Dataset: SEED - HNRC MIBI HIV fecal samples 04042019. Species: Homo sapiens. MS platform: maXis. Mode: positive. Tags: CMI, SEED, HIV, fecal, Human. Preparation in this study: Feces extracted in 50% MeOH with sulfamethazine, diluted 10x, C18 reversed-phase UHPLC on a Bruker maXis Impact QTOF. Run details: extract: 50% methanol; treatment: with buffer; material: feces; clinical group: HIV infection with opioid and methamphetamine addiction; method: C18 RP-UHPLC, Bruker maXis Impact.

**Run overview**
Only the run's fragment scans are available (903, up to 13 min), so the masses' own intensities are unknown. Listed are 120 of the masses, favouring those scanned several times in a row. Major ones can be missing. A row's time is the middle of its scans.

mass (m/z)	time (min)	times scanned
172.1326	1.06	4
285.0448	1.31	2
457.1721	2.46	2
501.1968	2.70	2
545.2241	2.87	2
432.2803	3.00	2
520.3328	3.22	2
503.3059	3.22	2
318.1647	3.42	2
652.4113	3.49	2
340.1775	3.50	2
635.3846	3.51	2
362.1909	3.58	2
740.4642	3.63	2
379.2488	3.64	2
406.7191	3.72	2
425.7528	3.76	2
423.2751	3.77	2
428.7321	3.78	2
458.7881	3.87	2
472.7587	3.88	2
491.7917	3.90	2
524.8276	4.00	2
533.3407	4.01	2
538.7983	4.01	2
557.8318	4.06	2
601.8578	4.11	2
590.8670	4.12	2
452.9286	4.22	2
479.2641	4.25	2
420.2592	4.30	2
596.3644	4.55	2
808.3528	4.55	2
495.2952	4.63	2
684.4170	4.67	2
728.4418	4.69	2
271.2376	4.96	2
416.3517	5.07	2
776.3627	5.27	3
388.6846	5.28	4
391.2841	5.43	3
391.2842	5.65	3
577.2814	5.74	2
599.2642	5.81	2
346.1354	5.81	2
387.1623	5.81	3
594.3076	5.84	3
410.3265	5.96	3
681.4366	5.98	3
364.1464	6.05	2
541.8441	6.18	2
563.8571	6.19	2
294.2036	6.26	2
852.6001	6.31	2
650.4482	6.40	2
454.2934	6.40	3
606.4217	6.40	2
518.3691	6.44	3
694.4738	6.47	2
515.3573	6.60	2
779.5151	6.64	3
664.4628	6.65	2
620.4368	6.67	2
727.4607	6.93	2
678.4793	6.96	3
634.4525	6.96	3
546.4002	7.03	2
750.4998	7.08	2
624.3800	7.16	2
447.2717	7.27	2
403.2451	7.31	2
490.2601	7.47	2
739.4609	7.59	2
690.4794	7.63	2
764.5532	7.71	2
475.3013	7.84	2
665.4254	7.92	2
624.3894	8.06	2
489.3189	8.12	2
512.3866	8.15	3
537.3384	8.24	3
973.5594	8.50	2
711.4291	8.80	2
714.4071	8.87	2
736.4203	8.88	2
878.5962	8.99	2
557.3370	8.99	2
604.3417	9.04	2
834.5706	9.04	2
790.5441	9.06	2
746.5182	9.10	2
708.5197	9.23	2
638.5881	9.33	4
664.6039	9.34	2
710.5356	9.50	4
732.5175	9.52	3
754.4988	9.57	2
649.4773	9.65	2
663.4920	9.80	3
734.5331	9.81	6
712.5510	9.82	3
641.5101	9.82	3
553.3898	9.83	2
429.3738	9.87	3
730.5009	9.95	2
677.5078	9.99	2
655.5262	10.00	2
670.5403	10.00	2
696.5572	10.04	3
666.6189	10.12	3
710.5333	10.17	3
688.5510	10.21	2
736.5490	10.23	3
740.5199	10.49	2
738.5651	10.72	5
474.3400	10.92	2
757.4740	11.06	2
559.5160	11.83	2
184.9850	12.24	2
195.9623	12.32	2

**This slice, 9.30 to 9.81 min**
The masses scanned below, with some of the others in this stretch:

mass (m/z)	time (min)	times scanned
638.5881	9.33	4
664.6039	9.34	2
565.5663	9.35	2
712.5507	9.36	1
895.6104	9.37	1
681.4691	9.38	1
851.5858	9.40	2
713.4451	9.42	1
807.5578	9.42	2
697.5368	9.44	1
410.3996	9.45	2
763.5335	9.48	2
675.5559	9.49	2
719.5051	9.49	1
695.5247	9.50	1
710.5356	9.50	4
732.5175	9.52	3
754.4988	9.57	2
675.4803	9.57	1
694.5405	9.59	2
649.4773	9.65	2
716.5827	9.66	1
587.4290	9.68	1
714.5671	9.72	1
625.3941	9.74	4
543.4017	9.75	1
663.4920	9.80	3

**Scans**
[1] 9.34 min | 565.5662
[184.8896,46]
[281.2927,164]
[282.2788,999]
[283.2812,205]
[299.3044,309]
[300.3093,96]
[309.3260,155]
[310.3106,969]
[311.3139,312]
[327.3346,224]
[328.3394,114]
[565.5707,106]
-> Likely N-[2-(hexadecanoylamino)ethyl]octadecanamide, CCCCCCCCCCCCCCCCCC(=O)NCCNC(=O)CCCCCCCCCCCCCCC or a close isomer (C36H72N2O2, [M+H]+). Estimated probability 0.73. Class: Fatty Acyls.

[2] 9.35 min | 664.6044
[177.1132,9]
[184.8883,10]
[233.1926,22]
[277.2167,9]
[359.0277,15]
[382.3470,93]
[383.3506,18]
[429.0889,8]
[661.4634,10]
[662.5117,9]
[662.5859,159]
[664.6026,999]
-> Ranked ion formulas (unconfirmed): C45H78NO2+, score 0.50.

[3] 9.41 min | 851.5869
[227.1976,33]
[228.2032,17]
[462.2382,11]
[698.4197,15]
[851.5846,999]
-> Best ion formula, uncertain: C46H84NaO12+. This ion alone may not settle the call.

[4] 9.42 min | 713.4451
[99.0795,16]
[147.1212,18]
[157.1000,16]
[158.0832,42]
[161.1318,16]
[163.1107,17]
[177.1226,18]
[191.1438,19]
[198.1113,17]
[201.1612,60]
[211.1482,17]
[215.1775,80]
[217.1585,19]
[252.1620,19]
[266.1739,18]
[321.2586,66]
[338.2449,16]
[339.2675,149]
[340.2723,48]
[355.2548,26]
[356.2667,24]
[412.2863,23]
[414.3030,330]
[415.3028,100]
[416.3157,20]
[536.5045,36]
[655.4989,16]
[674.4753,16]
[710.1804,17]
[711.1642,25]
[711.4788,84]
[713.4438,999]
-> Best ion formula, uncertain: C36H66NaO12+. This ion alone may not settle the call.

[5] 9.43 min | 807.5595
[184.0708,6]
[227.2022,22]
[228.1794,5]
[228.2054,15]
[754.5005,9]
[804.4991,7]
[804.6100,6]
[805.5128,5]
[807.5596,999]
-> The ion is C44H80NaO11+. This ion alone may not settle the call.

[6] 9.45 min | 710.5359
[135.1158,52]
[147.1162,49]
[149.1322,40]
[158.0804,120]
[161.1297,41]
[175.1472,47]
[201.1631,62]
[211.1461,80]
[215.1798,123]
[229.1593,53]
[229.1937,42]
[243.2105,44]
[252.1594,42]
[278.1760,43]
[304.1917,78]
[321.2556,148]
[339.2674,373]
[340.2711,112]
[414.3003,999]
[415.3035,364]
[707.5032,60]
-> Best ion formula, uncertain: C44H72NO6+. Estimated probability 0.53.
Candidates for C44H71NO6 [M+H]+, with the chance of each: CCC=CCC=CCC=CCCCCCCCC(=O)OC1CCC2(C)C(CCC3C2CC(O)C2(C)C(C(C)CCC(=O)NCC(=O)O)CCC32)C1: 15%; other: 85%

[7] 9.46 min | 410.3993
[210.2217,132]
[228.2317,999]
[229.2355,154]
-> The ion is C26H52NO2+. Estimated probability 0.97. Class: Fatty Acyls.

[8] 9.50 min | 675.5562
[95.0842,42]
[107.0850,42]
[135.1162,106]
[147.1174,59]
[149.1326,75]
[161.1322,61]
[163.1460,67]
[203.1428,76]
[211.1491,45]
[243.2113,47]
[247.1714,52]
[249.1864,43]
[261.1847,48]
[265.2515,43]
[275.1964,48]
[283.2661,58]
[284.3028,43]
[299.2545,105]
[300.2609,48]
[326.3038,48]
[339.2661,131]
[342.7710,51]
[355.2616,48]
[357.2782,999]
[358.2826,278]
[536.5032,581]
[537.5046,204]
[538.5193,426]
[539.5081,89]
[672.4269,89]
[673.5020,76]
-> Best ion formula, uncertain: C42H75O6+. This scan alone may not settle the call.

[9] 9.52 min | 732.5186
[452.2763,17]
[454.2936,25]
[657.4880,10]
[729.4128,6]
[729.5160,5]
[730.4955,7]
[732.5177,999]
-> C44H71NNaO6+; most likely C44H71NO6 as [M+Na]+. No structure assigned. Estimated probability 0.83. Class: Steroids and steroid derivatives. This scan alone may not settle the call.

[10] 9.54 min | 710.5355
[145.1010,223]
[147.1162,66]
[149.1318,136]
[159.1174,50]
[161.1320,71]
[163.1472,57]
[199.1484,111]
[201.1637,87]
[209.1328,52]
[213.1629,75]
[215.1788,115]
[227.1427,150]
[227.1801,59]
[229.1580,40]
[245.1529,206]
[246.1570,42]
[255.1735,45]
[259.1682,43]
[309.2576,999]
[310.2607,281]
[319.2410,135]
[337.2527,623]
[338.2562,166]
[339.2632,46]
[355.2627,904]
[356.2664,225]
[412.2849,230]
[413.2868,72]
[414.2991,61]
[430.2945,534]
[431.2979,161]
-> Comes out with scan 9, and together they fit one molecule, C44H71NO6, as [M+Na]+ there and [M+H]+ here. The ion is then C44H72NO6+.
Candidates for C44H71NO6 [M+H]+, with the chance of each: CCCCCC=CCC=CCCCCCCCC(=O)OC1CCC2(C)C(CCC3C2CC(=O)C2(C)C(C(C)CCC(=O)NCC(=O)O)CCC32)C1 (in silico): 21%; other: 79%

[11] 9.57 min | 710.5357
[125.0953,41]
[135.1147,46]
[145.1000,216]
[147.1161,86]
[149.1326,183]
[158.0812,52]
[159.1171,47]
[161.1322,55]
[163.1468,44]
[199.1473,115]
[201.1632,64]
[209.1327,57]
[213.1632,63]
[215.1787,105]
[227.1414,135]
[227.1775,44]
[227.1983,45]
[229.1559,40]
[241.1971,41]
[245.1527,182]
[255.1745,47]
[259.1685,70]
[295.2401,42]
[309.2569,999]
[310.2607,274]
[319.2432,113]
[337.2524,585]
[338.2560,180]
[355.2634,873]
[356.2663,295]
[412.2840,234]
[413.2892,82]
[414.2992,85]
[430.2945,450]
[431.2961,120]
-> Elutes with scan 9, and together they fit one molecule, C44H71NO6, as [M+Na]+ there and [M+H]+ here. The ion is then C44H72NO6+.
Candidates for C44H71NO6 [M+H]+, with the chance of each: CCCCCC=CCC=CCCCCCCCC(=O)OC1CCC2(C)C(CCC3C2CC(=O)C2(C)C(C(C)CCC(=O)NCC(=O)O)CCC32)C1 (in silico): 21%; other: 79%

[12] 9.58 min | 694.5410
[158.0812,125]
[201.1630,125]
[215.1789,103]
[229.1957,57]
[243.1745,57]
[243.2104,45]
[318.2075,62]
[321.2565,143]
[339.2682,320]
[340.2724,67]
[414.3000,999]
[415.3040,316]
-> [M+H-H2O]+ of C44H73NO6; a weak lead is CCCCCC=CCC=CCCCCCCCC(=O)OC1CCC2(C)C(CCC3C2CC(O)C2(C)C(C(C)CCC(=O)NCC(=O)O)CCC32)C1 or something close to it. Estimated probability 0.58.

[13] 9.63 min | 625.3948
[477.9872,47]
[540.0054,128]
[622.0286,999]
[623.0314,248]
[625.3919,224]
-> Best ion formula, uncertain: C34H57O10+. The call may need more than this one scan. Some main peaks are unassigned, so the spectrum may be mixed.

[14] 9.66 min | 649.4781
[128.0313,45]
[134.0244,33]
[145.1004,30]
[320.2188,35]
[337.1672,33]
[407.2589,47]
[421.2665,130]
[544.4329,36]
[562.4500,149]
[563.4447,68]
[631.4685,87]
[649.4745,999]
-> Best ion formula, uncertain: C35H66N2NaO7+. This scan alone may not settle the call.

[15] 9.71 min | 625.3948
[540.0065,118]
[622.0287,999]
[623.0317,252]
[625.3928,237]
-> Best ion formula, uncertain: C32H58NaO10+. This ion alone may not settle the call. Some main peaks are unassigned, so the spectrum may be mixed.

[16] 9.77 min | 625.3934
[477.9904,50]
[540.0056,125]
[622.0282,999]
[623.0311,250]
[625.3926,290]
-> Best ion formula, uncertain: C32H58NaO10+. This ion alone may not settle the call. Some main peaks are unassigned, so the spectrum may be mixed.

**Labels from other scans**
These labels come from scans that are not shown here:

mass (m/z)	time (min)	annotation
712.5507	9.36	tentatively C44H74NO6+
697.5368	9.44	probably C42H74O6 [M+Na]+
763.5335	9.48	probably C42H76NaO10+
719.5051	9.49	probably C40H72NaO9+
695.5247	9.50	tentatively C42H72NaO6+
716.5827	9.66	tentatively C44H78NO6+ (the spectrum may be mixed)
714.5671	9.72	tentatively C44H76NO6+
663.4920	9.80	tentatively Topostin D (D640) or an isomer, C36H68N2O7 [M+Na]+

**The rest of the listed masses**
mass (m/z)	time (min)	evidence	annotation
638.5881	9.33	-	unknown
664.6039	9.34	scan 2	unknown
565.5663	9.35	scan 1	likely N-[2-(hexadecanoylamino)ethyl]octadecanamide or an isomer, C36H72N2O2 [M+H]+, usually a lab contaminant
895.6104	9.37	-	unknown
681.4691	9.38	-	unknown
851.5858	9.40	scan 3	tentatively C46H84NaO12+
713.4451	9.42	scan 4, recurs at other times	tentatively C36H66NaO12+ (perhaps background, or a peak's tail)
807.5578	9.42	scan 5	probably C44H80NaO11+
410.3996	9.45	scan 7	C26H52NO2+
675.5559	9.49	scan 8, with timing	probably [M+H]+ of the molecule that gives 697.5368 (C42H74O6)
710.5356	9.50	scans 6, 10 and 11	probably C44H71NO6 [M+H]+
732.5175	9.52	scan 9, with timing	probably [M+Na]+ of the molecule that gives 710.5356 (C44H71NO6)
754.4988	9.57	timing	probably [M+2Na-H]+ of the molecule that gives 710.5356 (C44H71NO6)
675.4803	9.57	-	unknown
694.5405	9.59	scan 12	tentatively CCCCCC=CCC=CCCCCCCCC(=O)OC1CCC2(C)C(CCC3C2CC(O)C2(C)C(C(C)CCC(=O)NCC(=O)O)CCC32)C1 or an isomer, C44H73NO6 [M+H-H2O]+
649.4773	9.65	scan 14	tentatively C35H66N2NaO7+
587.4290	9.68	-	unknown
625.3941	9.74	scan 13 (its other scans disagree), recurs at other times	tentatively C34H57O10+ (the spectrum may be mixed) (perhaps background, or a peak's tail)
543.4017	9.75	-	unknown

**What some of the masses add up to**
- At 9.44 min, 2 masses probably come from one molecule, C42H74O6: 697.5368 [M+Na]+ and 675.5559 [M+H]+.
- At 9.50 min, 3 masses probably come from one molecule, C44H71NO6: 710.5356 [M+H]+, 732.5175 [M+Na]+ and 754.4988 [M+2Na-H]+.